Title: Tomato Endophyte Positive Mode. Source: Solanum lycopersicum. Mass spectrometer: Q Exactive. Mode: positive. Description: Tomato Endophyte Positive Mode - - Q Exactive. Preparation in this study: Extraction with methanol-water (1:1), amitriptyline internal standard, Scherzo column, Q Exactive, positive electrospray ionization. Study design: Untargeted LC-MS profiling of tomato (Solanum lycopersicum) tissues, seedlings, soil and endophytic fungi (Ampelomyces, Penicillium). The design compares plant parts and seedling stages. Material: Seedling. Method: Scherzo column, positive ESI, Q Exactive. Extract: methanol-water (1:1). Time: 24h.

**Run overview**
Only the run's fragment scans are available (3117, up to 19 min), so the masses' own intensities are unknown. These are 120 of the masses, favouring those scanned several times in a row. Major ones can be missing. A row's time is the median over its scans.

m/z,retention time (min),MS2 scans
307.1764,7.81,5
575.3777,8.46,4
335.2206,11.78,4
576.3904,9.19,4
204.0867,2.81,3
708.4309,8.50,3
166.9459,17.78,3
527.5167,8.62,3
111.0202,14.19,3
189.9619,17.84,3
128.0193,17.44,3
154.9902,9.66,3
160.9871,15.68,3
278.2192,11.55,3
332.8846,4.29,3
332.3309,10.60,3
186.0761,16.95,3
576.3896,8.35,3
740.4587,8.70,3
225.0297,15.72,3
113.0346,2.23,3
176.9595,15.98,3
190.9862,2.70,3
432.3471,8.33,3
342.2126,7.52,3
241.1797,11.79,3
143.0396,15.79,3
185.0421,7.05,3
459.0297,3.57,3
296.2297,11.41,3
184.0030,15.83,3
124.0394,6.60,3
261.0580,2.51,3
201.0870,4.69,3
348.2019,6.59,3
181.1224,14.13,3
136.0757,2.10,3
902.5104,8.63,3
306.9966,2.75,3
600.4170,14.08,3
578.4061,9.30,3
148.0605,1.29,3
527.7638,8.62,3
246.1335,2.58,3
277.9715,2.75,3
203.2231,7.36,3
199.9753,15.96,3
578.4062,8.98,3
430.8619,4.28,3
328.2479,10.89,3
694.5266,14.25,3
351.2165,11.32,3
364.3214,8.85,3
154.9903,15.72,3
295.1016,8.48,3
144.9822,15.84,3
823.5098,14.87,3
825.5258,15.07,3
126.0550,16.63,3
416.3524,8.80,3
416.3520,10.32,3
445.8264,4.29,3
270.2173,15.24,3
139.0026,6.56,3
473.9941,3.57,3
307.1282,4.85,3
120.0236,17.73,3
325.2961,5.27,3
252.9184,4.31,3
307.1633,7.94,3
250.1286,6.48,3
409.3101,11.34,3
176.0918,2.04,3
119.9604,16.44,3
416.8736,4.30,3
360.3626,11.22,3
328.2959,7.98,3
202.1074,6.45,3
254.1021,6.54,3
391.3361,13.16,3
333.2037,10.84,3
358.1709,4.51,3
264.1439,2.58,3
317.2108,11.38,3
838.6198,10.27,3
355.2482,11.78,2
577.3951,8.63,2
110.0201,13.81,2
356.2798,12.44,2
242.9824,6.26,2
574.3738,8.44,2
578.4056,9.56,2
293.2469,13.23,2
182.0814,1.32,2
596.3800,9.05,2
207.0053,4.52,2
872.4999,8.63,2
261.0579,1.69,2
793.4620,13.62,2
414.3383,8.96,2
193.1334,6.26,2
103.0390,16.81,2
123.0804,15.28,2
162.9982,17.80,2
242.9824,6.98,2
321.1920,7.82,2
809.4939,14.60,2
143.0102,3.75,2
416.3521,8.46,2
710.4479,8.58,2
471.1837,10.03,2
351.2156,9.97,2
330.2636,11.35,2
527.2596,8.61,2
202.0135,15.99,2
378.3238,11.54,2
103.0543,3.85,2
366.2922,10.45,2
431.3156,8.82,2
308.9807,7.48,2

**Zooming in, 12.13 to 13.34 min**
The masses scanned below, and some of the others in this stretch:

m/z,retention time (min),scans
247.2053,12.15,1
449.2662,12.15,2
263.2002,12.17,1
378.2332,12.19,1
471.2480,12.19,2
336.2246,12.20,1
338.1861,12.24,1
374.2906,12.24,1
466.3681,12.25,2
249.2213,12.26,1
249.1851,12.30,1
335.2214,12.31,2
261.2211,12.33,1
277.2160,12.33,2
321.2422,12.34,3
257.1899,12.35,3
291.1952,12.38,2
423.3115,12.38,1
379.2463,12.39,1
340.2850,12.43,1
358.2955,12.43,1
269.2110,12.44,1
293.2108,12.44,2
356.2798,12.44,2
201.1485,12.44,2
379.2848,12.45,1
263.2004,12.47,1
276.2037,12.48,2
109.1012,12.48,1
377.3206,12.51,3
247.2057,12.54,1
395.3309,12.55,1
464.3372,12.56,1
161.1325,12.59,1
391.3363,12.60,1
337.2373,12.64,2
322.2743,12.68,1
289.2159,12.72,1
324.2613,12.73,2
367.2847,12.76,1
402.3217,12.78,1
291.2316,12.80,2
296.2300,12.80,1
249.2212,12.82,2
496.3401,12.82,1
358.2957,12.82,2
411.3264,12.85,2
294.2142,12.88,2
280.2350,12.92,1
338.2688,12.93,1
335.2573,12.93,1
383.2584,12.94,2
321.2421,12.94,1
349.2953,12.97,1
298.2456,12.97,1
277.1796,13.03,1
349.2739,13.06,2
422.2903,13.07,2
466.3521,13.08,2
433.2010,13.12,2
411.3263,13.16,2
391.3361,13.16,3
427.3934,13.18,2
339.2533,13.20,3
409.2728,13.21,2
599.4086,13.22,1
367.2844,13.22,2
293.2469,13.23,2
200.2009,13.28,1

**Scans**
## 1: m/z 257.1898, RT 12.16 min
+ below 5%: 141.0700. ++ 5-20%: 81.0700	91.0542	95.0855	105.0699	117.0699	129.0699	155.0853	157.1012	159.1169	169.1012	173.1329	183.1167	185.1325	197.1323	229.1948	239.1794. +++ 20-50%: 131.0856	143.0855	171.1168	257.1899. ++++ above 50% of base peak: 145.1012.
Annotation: Ion formula C18H25O+; adduct and structure open. (p = 1.00).
Assigned peaks: 81.0700 C6H9+; 91.0542 C7H7+; 95.0855 C7H11+; 105.0699 C8H9+; 117.0699 C9H9+; 129.0699 C10H9+; 131.0856 C10H11+; 141.0700 C11H9+; 143.0855 C11H11+; 145.1012 C11H13+; 155.0853 C12H11+; 157.1012 C12H13+; 159.1169 C12H15+ (loss of C6H10O); 169.1012 C13H13+ (loss of C5H12O); 171.1168 C13H15+ (loss of C5H10O); 173.1329 C13H17+ (loss of C5H8O); 183.1167 C14H15+ (loss of C4H10O); 185.1325 C14H17+ (loss of C4H8O); 197.1323 C15H17+ (loss of C3H8O); 229.1948 C17H25+ (loss of CO); 239.1794 C18H23+ (loss of H2O); 257.1899 precursor

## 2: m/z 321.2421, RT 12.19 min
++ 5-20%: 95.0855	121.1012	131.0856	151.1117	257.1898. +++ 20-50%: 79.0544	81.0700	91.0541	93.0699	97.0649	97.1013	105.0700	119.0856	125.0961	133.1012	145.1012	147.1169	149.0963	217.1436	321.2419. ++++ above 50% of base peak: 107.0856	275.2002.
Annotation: Ion formula C20H33O3+; adduct and structure open. (p = 1.00).
Assigned peaks: 79.0544 C6H7+; 81.0700 C6H9+; 91.0541 C7H7+; 93.0699 C7H9+; 95.0855 C7H11+; 97.0649 C6H9O+; 97.1013 C7H13+; 105.0700 C8H9+; 107.0856 C8H11+; 119.0856 C9H11+; 121.1012 C9H13+; 125.0961 C8H13O+; 131.0856 C10H11+; 133.1012 C10H13+; 145.1012 C11H13+; 147.1169 C11H15+; 149.0963 C10H13O+; 151.1117 C10H15O+; 257.1898 C18H25O+; 275.2002 C18H27O2+ (loss of C2H6O); 321.2419 precursor

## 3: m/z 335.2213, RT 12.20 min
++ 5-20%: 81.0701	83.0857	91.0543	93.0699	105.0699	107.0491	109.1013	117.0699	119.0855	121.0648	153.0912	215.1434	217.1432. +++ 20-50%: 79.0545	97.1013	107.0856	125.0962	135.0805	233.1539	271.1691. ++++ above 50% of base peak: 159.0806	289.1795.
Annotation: Ion formula C20H31O4+; adduct and structure open. (p = 0.99).
Assigned peaks: 79.0545 C6H7+; 81.0701 C6H9+; 83.0857 C6H11+; 91.0543 C7H7+; 93.0699 C7H9+; 97.1013 C7H13+; 105.0699 C8H9+; 107.0491 C7H7O+; 107.0856 C8H11+; 109.1013 C8H13+; 117.0699 C9H9+; 119.0855 C9H11+; 121.0648 C8H9O+; 125.0962 C8H13O+; 135.0805 C9H11O+; 153.0912 C9H13O2+; 159.0806 C11H11O+; 215.1434 C15H19O+; 217.1432 C11H21O4+; 233.1539 C15H21O2+; 271.1691 C18H23O2+; 289.1795 C18H25O3+ (loss of C2H6O)

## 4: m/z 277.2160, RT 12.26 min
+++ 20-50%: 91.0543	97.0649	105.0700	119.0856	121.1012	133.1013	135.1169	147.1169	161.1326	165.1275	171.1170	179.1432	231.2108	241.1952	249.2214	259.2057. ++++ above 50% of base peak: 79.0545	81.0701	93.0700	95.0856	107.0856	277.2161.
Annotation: Ion formula C18H29O2+; adduct and structure open. (p = 1.00).
Assigned peaks: 79.0545 C6H7+; 81.0701 C6H9+; 91.0543 C7H7+; 93.0700 C7H9+; 95.0856 C7H11+; 97.0649 C6H9O+; 105.0700 C8H9+; 107.0856 C8H11+; 119.0856 C9H11+; 121.1012 C9H13+; 133.1013 C10H13+; 135.1169 C10H15+; 147.1169 C11H15+; 161.1326 C12H17+; 165.1275 C11H17O+; 179.1432 C12H19O+ (loss of C6H10O); 231.2108 C17H27+ (loss of CH2O2); 241.1952 C18H25+ (loss of 2 H2O); 249.2214 C17H29O+ (loss of CO); 259.2057 C18H27O+ (loss of H2O); 277.2161 precursor

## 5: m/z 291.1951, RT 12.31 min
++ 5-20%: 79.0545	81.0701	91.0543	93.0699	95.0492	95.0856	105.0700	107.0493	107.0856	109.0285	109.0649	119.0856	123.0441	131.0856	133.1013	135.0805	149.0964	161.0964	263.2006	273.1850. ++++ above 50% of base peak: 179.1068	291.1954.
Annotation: Ion formula C18H27O3+; adduct and structure open. Possibly formed in the source. (p = 1.00).
Assigned peaks: 79.0545 C6H7+; 81.0701 C6H9+; 91.0543 C7H7+; 93.0699 C7H9+; 95.0492 C6H7O+; 95.0856 C7H11+; 105.0700 C8H9+; 107.0493 C7H7O+; 107.0856 C8H11+; 109.0285 C6H5O2+; 109.0649 C7H9O+; 119.0856 C9H11+; 123.0441 C7H7O2+; 131.0856 C10H11+; 133.1013 C10H13+; 135.0805 C9H11O+; 149.0964 C10H13O+; 161.0964 C11H13O+; 179.1068 C11H15O2+; 263.2006 C17H27O2+ (loss of CO); 273.1850 C18H25O2+ (loss of H2O); 291.1954 precursor

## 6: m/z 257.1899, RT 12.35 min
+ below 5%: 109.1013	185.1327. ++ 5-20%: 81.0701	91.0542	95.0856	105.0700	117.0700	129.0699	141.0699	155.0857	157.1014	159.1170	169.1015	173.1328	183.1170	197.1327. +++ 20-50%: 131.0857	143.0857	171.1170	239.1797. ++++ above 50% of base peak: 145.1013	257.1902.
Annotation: Ion formula C18H25O+; adduct and structure open. (p = 1.00).
Assigned peaks: 81.0701 C6H9+; 91.0542 C7H7+; 95.0856 C7H11+; 105.0700 C8H9+; 109.1013 C8H13+; 117.0700 C9H9+; 129.0699 C10H9+; 131.0857 C10H11+; 141.0699 C11H9+; 143.0857 C11H11+; 145.1013 C11H13+; 155.0857 C12H11+; 157.1014 C12H13+; 159.1170 C12H15+ (loss of C6H10O); 169.1015 C13H13+ (loss of C5H12O); 171.1170 C13H15+ (loss of C5H10O); 173.1328 C13H17+ (loss of C5H8O); 183.1170 C14H15+ (loss of C4H10O); 185.1327 C14H17+ (loss of C4H8O); 197.1327 C15H17+ (loss of C3H8O); 239.1797 C18H23+ (loss of H2O); 257.1902 precursor

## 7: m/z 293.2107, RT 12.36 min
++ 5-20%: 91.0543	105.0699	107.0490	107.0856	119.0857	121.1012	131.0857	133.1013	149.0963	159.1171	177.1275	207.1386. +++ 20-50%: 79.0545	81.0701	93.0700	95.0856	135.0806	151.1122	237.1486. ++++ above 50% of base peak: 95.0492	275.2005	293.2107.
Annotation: Ion formula C18H29O3+; adduct and structure open. (p = 1.00). Class: Fatty Acyls.
Assigned peaks: 79.0545 C6H7+; 81.0701 C6H9+; 91.0543 C7H7+; 93.0700 C7H9+; 95.0492 C6H7O+; 95.0856 C7H11+; 105.0699 C8H9+; 107.0490 C7H7O+; 107.0856 C8H11+; 119.0857 C9H11+; 121.1012 C9H13+; 131.0857 C10H11+; 133.1013 C10H13+; 135.0806 C9H11O+; 149.0963 C10H13O+; 151.1122 C10H15O+; 159.1171 C12H15+; 177.1275 C12H17O+; 207.1386 C13H19O2+ (loss of C5H10O); 237.1486 C14H21O3+ (loss of C4H8); 275.2005 C18H27O2+ (loss of H2O); 293.2107 precursor

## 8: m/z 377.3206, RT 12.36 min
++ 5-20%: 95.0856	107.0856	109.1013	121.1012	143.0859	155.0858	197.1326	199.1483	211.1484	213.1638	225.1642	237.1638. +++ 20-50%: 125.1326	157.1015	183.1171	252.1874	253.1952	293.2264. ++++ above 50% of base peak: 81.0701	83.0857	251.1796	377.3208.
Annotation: Ion formula C28H41+; adduct and structure open. (p = 0.94).
Assigned peaks: 81.0701 C6H9+; 83.0857 C6H11+; 95.0856 C7H11+; 107.0856 C8H11+; 109.1013 C8H13+; 121.1012 C9H13+; 125.1326 C9H17+; 143.0859 C11H11+; 155.0858 C12H11+; 157.1015 C12H13+; 183.1171 C14H15+; 197.1326 C15H17+; 199.1483 C15H19+; 211.1484 C16H19+; 213.1638 C16H21+; 225.1642 C17H21+; 237.1638 C18H21+; 251.1796 C19H23+; 252.1874 C19H24+•; 253.1952 C19H25+; 293.2264 C22H29+ (loss of C6H12); 377.3208 precursor
Structure candidates, most likely first: 10% CC(C)C(C)C=CC(C)C1CCC2C3=CC=C4C=CCCC4(C)C3=CCC21C as [M+H]+; 3% 1alpha-hydroxyvitamin D2, C=C1C(=CC=C2CCCC3(C)C2CCC3C(C)C=CC(C)C(C)C)CC(O)CC1O as [M+H-2H2O]+; 87% something else

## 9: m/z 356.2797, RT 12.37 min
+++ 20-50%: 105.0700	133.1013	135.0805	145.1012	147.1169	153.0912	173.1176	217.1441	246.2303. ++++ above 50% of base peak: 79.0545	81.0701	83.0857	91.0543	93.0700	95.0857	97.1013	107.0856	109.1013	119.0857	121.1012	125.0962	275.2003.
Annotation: Ion formula C20H38NO4+; adduct and structure open. (p = 0.98).
Assigned peaks: 79.0545 C6H7+; 81.0701 C6H9+; 83.0857 C6H11+; 91.0543 C7H7+; 93.0700 C7H9+; 95.0857 C7H11+; 97.1013 C7H13+; 105.0700 C8H9+; 107.0856 C8H11+; 109.1013 C8H13+; 119.0857 C9H11+; 121.1012 C9H13+; 125.0962 C8H13O+; 133.1013 C10H13+; 135.0805 C9H11O+; 145.1012 C11H13+; 147.1169 C11H15+; 153.0912 C9H13O2+; 173.1176 C9H17O3+; 217.1441 C11H21O4+; 275.2003 C18H27O2+

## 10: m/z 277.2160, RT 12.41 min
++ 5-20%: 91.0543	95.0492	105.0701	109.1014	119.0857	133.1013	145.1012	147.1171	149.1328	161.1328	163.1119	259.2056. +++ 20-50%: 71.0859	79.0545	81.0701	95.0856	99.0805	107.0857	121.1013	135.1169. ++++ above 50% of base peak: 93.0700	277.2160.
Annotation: Ion formula C18H29O2+; adduct and structure open. (p = 1.00).
Assigned peaks: 71.0859 C5H11+; 79.0545 C6H7+; 81.0701 C6H9+; 91.0543 C7H7+; 93.0700 C7H9+; 95.0492 C6H7O+; 95.0856 C7H11+; 99.0805 C6H11O+; 105.0701 C8H9+; 107.0857 C8H11+; 109.1014 C8H13+; 119.0857 C9H11+; 121.1013 C9H13+; 133.1013 C10H13+; 135.1169 C10H15+; 145.1012 C11H13+; 147.1171 C11H15+; 149.1328 C11H17+; 161.1328 C12H17+; 163.1119 C11H15O+; 259.2056 C18H27O+ (loss of H2O); 277.2160 precursor

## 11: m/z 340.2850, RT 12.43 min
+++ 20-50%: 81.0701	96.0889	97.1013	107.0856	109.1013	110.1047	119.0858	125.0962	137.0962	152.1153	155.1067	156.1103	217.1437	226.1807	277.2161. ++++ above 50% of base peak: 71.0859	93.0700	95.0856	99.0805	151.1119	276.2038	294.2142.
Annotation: Ion formula C20H38NO3+; adduct and structure open. (p = 0.91).
Assigned peaks: 71.0859 C5H11+; 81.0701 C6H9+; 93.0700 C7H9+; 95.0856 C7H11+; 97.1013 C7H13+; 99.0805 C6H11O+; 107.0856 C8H11+; 109.1013 C8H13+; 119.0858 C9H11+; 125.0962 C8H13O+; 137.0962 C9H13O+; 151.1119 C10H15O+; 155.1067 C9H15O2+; 226.1807 C13H24NO2+; 277.2161 C18H29O2+

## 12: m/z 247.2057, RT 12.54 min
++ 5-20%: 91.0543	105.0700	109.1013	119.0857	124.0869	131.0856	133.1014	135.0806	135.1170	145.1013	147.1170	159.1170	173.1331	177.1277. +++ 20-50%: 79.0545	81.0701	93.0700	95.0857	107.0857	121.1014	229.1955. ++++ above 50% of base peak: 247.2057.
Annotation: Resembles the [M+H-H2O]+ spectrum of 2-Methyl-6-methylidene-9-propan-2-yl-11-oxatricyclo[6.2.1.01,5]undecan-8-ol (C=C1CC2(O)OC3(CC2C(C)C)C(C)CCC13, m/z 219.1743); the precursor differs by +C2H4. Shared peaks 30, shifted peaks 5. That gives C17H27O+. The scaffold is a hypothesis.
Assigned peaks: 79.0545 C6H7+; 81.0701 C6H9+; 91.0543 C7H7+; 93.0700 C7H9+; 95.0857 C7H11+; 105.0700 C8H9+; 107.0857 C8H11+; 109.1013 C8H13+; 119.0857 C9H11+; 121.1014 C9H13+; 131.0856 C10H11+; 133.1014 C10H13+; 135.0806 C9H11O+; 135.1170 C10H15+; 145.1013 C11H13+; 147.1170 C11H15+; 159.1170 C12H15+ (loss of C5H12O); 173.1331 C13H17+ (loss of C4H10O); 177.1277 C12H17O+ (loss of C5H10); 229.1955 C17H25+ (loss of H2O); 247.2057 precursor

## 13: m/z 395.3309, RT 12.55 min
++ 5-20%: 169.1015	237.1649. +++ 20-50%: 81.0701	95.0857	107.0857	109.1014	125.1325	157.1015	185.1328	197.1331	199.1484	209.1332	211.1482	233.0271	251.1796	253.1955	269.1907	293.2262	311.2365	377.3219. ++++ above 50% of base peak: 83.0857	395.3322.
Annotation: Level 3: related to the [M+H]+ ion of Ergosterol, CC(C)C(C)C=CC(C)C1CCC2C3=CC=C4CC(O)CCC4(C)C3CCC21C, with -H2 (-2.0157 Da). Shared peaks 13, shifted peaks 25. Ion C28H43O+, neutral C28H42O. Likely change: two fewer hydrogens (one more ring or double bond). The scaffold is a hypothesis.
Assigned peaks: 81.0701 C6H9+; 83.0857 C6H11+; 95.0857 C7H11+; 107.0857 C8H11+; 109.1014 C8H13+; 125.1325 C9H17+; 157.1015 C12H13+; 169.1015 C13H13+; 185.1328 C14H17+; 197.1331 C15H17+; 199.1484 C15H19+; 209.1332 C16H17+; 211.1482 C16H19+; 237.1649 C18H21+; 251.1796 C19H23+; 253.1955 C19H25+; 269.1907 C19H25O+; 293.2262 C22H29+; 311.2365 C22H31O+ (loss of C6H12); 377.3219 C28H41+ (loss of H2O); 395.3322 precursor

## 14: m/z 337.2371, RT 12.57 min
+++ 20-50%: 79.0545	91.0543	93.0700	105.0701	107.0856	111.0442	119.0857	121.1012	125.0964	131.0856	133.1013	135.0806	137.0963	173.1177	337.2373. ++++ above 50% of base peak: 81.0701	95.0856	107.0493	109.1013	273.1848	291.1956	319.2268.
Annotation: A weak lead: FA 18:4;O2 ethyl ester, C20H32O4, [M+H]+. (p = 0.65).
Assigned peaks: 79.0545 C6H7+; 81.0701 C6H9+; 91.0543 C7H7+; 93.0700 C7H9+; 95.0856 C7H11+; 105.0701 C8H9+; 107.0493 C7H7O+; 107.0856 C8H11+; 109.1013 C8H13+; 111.0442 C6H7O2+; 119.0857 C9H11+; 121.1012 C9H13+; 125.0964 C8H13O+; 131.0856 C10H11+; 133.1013 C10H13+; 135.0806 C9H11O+; 137.0963 C9H13O+; 173.1177 C9H17O3+; 273.1848 C18H25O2+; 291.1956 C18H27O3+ (loss of C2H6O); 319.2268 C20H31O3+ (loss of H2O); 337.2373 precursor

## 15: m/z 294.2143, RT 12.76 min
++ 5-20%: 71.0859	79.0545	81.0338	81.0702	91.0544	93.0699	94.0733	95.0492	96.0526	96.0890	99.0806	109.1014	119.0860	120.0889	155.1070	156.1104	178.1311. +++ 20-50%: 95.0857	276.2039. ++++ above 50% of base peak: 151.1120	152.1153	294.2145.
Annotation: Ion formula C18H29O3+; adduct and structure open. What was isolated is the M+1 isotope of that ion. (p = 0.98)

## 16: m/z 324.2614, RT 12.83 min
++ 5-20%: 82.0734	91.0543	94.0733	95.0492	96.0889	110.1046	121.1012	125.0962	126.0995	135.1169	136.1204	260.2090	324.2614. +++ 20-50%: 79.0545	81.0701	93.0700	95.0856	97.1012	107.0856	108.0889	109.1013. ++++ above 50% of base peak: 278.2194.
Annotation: Tentative composition C20H35O3+. What was isolated is the M+1 isotope of that ion. (p = 0.85)

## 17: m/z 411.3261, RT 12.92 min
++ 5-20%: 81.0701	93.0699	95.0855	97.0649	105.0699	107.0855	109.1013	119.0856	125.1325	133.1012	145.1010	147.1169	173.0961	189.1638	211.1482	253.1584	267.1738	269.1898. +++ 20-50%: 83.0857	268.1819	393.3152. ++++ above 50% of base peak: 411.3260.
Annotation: Ion formula C28H43O2+; adduct and structure open. (p = 1.00).
Assigned peaks: 81.0701 C6H9+; 83.0857 C6H11+; 93.0699 C7H9+; 95.0855 C7H11+; 97.0649 C6H9O+; 105.0699 C8H9+; 107.0855 C8H11+; 109.1013 C8H13+; 119.0856 C9H11+; 125.1325 C9H17+; 133.1012 C10H13+; 145.1010 C11H13+; 147.1169 C11H15+; 173.0961 C12H13O+; 189.1638 C14H21+; 211.1482 C16H19+; 253.1584 C18H21O+; 267.1738 C19H23O+; 268.1819 C19H24O+•; 269.1898 C19H25O+; 393.3152 C28H41O+ (loss of H2O); 411.3260 precursor

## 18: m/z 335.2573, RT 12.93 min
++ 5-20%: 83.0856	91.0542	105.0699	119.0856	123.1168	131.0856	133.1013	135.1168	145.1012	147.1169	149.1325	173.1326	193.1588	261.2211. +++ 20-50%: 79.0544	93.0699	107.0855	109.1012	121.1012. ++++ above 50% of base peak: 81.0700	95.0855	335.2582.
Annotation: A weak lead: MG 18:3, C21H36O4, [M+H-H2O]+. (p = 0.69).
Assigned peaks: 79.0544 C6H7+; 81.0700 C6H9+; 83.0856 C6H11+; 91.0542 C7H7+; 93.0699 C7H9+; 95.0855 C7H11+; 105.0699 C8H9+; 107.0855 C8H11+; 109.1012 C8H13+; 119.0856 C9H11+; 121.1012 C9H13+; 123.1168 C9H15+; 131.0856 C10H11+; 133.1013 C10H13+; 135.1168 C10H15+; 145.1012 C11H13+; 147.1169 C11H15+; 149.1325 C11H17+; 173.1326 C13H17+; 193.1588 C13H21O+; 261.2211 C18H29O+ (loss of C3H6O2); 335.2582 precursor

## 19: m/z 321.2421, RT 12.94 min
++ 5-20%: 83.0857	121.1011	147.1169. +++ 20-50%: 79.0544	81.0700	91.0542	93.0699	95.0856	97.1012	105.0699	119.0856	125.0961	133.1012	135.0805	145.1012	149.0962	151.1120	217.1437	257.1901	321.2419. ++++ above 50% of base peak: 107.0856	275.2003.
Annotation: A weak lead: FA 18:4;O ethyl ester, C20H32O3, [M+H]+. (p = 0.69).
Assigned peaks: 79.0544 C6H7+; 81.0700 C6H9+; 83.0857 C6H11+; 91.0542 C7H7+; 93.0699 C7H9+; 95.0856 C7H11+; 97.1012 C7H13+; 105.0699 C8H9+; 107.0856 C8H11+; 119.0856 C9H11+; 121.1011 C9H13+; 125.0961 C8H13O+; 133.1012 C10H13+; 135.0805 C9H11O+; 145.1012 C11H13+; 147.1169 C11H15+; 149.0962 C10H13O+; 151.1120 C10H15O+; 257.1901 C18H25O+; 275.2003 C18H27O2+ (loss of C2H6O); 321.2419 precursor

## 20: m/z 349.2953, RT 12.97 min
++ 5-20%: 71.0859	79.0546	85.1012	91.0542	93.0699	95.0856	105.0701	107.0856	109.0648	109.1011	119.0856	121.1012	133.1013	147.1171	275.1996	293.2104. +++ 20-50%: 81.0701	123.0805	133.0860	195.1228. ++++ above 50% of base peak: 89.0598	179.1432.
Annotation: C19H41O5+; most likely C19H40O5 as [M+H]+. No structure assigned. (p = 0.97). Class: Organooxygen compounds.
Assigned peaks: 71.0859 C5H11+; 79.0546 C6H7+; 81.0701 C6H9+; 85.1012 C6H13+; 91.0542 C7H7+; 93.0699 C7H9+; 95.0856 C7H11+; 105.0701 C8H9+; 107.0856 C8H11+; 109.0648 C7H9O+; 109.1011 C8H13+; 119.0856 C9H11+; 121.1012 C9H13+; 123.0805 C8H11O+; 133.1013 C10H13+; 147.1171 C11H15+; 179.1432 C12H19O+; 195.1228 C8H19O5+
Structure candidates for C19H40O5 [M+H]+, most likely first: 47% 2-[2-[2-(2-undecoxyethoxy)ethoxy]ethoxy]ethanol, CCCCCCCCCCCOCCOCCOCCOCCO; 53% something else

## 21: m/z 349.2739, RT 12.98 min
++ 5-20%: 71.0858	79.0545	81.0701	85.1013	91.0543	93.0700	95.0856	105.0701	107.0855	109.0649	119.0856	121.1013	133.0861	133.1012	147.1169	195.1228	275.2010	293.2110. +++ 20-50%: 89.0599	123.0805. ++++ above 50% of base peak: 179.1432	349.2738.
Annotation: Tentatively 12,15-Epoxy-13,14-dimethyleicosa-10,12,14-trienoic acid, CCCCCc1oc(C=CCCCCCCCCC(=O)O)c(C)c1C or a related isomer (C22H36O3, [M+H]+). (p = 0.52).
Assigned peaks: 71.0858 C5H11+; 79.0545 C6H7+; 81.0701 C6H9+; 85.1013 C6H13+; 91.0543 C7H7+; 93.0700 C7H9+; 95.0856 C7H11+; 105.0701 C8H9+; 107.0855 C8H11+; 109.0649 C7H9O+; 119.0856 C9H11+; 121.1013 C9H13+; 123.0805 C8H11O+; 133.1012 C10H13+; 147.1169 C11H15+; 179.1432 C12H19O+; 275.2010 C18H27O2+ (loss of C4H10O); 293.2110 C18H29O3+ (loss of C4H8); 349.2738 precursor
Structure candidates for C22H36O3 [M+H]+, most likely first: 32% 12,15-Epoxy-13,14-dimethyleicosa-10,12,14-trienoic acid, CCCCCc1oc(C=CCCCCCCCCC(=O)O)c(C)c1C; 68% something else

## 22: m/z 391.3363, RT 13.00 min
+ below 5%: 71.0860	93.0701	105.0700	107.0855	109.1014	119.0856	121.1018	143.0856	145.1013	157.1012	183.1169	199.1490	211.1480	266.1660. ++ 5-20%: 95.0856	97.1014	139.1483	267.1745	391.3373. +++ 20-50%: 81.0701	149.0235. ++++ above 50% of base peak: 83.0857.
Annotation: Tentative composition C29H43+. (p = 0.78).
Assigned peaks: 81.0701 C6H9+; 83.0857 C6H11+; 95.0856 C7H11+; 97.1014 C7H13+; 139.1483 C10H19+; 157.1012 C12H13+; 211.1480 C16H19+; 391.3373 precursor

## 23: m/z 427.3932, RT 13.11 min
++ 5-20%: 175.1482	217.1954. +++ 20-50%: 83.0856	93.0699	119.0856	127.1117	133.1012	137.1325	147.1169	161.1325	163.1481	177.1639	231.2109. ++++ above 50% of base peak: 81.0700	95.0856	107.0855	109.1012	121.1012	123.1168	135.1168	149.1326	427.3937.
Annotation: Level 3: C30H50O | [M+H]+ | lanosterol or isomer | CC(C)=CCCC(C)C1CCC2(C)C3=C(CCC12C)C1(C)CCC(O)C(C)(C)C1CC3.
Assigned peaks: 81.0700 C6H9+; 93.0699 C7H9+; 95.0856 C7H11+; 107.0855 C8H11+; 109.1012 C8H13+; 121.1012 C9H13+; 123.1168 C9H15+; 133.1012 C10H13+; 135.1168 C10H15+; 137.1325 C10H17+; 147.1169 C11H15+; 149.1326 C11H17+; 161.1325 C12H17+; 217.1954 C16H25+; 427.3937 precursor

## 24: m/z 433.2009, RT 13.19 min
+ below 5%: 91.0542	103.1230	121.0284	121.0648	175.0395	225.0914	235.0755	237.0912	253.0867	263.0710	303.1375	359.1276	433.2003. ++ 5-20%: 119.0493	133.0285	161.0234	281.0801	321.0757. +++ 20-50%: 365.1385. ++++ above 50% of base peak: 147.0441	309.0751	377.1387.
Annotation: Tentatively aspulvinone H, CC(C)=CCc1cc(C=C2OC(=O)C(c3ccc(O)c(CC=C(C)C)c3)=C2O)ccc1O or a related isomer (C27H28O5, [M+H]+). (p = 0.51).
Assigned peaks: 119.0493 C8H7O+; 133.0285 C8H5O2+; 147.0441 C9H7O2+; 161.0234 C9H5O3+; 225.0914 C15H13O2+; 281.0801 C17H13O4+; 309.0751 C18H13O5+; 321.0757 C19H13O5+; 365.1385 C22H21O5+ (loss of C5H8); 377.1387 C23H21O5+ (loss of C4H8); 433.2003 precursor
Structure candidates for C27H28O5 [M+H]+, most likely first: 24% aspulvinone H, CC(C)=CCc1cc(C=C2OC(=O)C(c3ccc(O)c(CC=C(C)C)c3)=C2O)ccc1O; 76% something else

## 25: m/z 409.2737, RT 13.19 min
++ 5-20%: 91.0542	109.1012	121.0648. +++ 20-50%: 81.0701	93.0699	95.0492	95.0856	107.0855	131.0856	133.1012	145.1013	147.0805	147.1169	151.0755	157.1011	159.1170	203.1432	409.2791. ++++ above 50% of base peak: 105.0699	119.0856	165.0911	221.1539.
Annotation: C27H37O3+; most likely C27H36O3 as [M+H]+. No structure assigned. (p = 0.82).
Assigned peaks: 81.0701 C6H9+; 91.0542 C7H7+; 93.0699 C7H9+; 95.0492 C6H7O+; 95.0856 C7H11+; 105.0699 C8H9+; 107.0855 C8H11+; 109.1012 C8H13+; 119.0856 C9H11+; 121.0648 C8H9O+; 131.0856 C10H11+; 133.1012 C10H13+; 145.1013 C11H13+; 147.0805 C10H11O+; 147.1169 C11H15+; 151.0755 C9H11O2+; 157.1011 C12H13+; 159.1170 C12H15+; 165.0911 C10H13O2+; 203.1432 C14H19O+; 221.1539 C14H21O2+
Structure candidates for C27H36O3 [M+H]+, most likely first: 23% Apo-10'-violaxanthal, CC(C=CC=O)=CC=CC=C(C)C=CC=C(C)C=CC12OC1(C)CC(O)CC2(C)C; 5% CC(C=CC=O)=CC=CC=C(C)C=CC=C(C)C1C=C2C(C)(C)CC(O)CC2(C)O1 (in silico); 3% CC(=O)CCCC(C)(C)C(=O)C=CC(C)=CC=CC(C)=CC=CC=C(C)C=CC=O; 69% something else

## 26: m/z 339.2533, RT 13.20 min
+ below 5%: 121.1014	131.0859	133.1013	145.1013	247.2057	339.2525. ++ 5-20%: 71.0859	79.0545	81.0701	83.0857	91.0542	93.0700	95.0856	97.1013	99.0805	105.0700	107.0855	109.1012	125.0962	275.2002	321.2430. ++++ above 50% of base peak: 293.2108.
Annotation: A weak lead: FA 18:3;O2 ethyl ester, C20H34O4, [M+H]+. (p = 0.50).
Assigned peaks: 71.0859 C5H11+; 79.0545 C6H7+; 81.0701 C6H9+; 83.0857 C6H11+; 91.0542 C7H7+; 93.0700 C7H9+; 95.0856 C7H11+; 97.1013 C7H13+; 99.0805 C6H11O+; 105.0700 C8H9+; 107.0855 C8H11+; 109.1012 C8H13+; 125.0962 C8H13O+; 133.1013 C10H13+; 275.2002 C18H27O2+; 293.2108 C18H29O3+ (loss of C2H6O); 321.2430 C20H33O3+ (loss of H2O); 339.2525 precursor

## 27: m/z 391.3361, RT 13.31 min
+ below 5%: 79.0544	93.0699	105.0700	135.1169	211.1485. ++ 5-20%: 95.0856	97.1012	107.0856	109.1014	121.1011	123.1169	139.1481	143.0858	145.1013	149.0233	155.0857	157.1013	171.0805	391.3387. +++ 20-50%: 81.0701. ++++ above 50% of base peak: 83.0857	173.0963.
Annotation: Tentative composition C29H43+. (p = 0.78).
Assigned peaks: 81.0701 C6H9+; 83.0857 C6H11+; 93.0699 C7H9+; 95.0856 C7H11+; 97.1012 C7H13+; 105.0700 C8H9+; 107.0856 C8H11+; 109.1014 C8H13+; 121.1011 C9H13+; 123.1169 C9H15+; 139.1481 C10H19+; 143.0858 C11H11+; 145.1013 C11H13+; 155.0857 C12H11+; 157.1013 C12H13+; 211.1485 C16H19+; 391.3387 precursor

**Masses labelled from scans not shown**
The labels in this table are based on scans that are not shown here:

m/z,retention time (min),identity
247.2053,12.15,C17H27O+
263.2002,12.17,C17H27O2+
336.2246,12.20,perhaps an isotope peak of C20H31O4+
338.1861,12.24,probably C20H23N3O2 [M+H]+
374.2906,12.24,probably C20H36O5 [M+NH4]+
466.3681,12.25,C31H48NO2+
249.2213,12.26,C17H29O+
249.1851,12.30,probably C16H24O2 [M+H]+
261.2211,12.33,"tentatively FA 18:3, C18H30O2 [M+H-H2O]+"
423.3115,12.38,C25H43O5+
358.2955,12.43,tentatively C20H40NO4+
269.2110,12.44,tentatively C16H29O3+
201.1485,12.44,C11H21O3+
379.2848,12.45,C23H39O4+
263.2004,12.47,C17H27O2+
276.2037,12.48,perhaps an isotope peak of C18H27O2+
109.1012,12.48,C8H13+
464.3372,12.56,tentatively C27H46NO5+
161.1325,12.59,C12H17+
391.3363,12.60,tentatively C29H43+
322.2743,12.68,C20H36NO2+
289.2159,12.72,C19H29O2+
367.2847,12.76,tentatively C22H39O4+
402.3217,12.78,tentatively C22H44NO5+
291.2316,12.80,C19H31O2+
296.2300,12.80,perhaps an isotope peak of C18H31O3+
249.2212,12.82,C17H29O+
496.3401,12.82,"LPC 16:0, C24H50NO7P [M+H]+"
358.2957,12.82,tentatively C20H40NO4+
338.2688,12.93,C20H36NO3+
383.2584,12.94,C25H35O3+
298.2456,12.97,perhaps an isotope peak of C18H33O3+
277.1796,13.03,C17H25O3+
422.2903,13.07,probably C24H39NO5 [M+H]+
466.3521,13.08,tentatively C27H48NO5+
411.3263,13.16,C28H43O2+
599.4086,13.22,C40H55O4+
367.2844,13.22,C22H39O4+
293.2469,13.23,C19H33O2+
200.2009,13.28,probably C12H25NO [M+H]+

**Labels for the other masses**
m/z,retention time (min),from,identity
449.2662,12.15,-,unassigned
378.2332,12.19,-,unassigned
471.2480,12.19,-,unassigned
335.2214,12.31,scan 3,C20H31O4+
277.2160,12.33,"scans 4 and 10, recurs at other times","C18H29O2+ (perhaps background, or a peak's tail)"
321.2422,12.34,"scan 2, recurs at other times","C20H33O3+ (perhaps background, or a peak's tail)"
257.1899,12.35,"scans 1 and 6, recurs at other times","C18H25O+ (perhaps background, or a peak's tail)"
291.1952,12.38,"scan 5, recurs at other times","C18H27O3+ (perhaps background, or a peak's tail)"
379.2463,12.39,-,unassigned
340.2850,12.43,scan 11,C20H38NO3+
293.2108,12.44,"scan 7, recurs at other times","C18H29O3+ (perhaps background, or a peak's tail)"
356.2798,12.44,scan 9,C20H38NO4+
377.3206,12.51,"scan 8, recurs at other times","C28H41+ (perhaps background, or a peak's tail)"
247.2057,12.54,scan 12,C17H27O+
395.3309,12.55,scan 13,probably C28H42O [M+H]+
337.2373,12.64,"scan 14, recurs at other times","tentatively FA 18:4;O2 ethyl ester, C20H32O4 [M+H]+ (perhaps background, or a peak's tail)"
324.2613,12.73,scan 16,perhaps an isotope peak of C20H35O3+
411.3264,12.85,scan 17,C28H43O2+
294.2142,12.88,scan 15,perhaps an isotope peak of C18H29O3+
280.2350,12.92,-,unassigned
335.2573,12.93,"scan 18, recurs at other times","tentatively MG 18:3, C21H36O4 [M+H-H2O]+ (perhaps background, or a peak's tail)"
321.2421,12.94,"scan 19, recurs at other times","tentatively FA 18:4;O ethyl ester, C20H32O3 [M+H]+ (perhaps background, or a peak's tail)"
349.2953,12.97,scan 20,probably C19H40O5 [M+H]+
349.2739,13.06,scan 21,"tentatively 12,15-Epoxy-13,14-dimethyleicosa-10,12,14-trienoic acid or an isomer, C22H36O3 [M+H]+"
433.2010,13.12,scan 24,"tentatively aspulvinone H or an isomer, C27H28O5 [M+H]+"
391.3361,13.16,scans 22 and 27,tentatively C29H43+
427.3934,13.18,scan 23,"tentatively lanosterol or an isomer, C30H50O [M+H]+"
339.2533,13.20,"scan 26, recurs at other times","tentatively FA 18:3;O2 ethyl ester, C20H34O4 [M+H]+ (perhaps background, or a peak's tail)"
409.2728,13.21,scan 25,probably C27H36O3 [M+H]+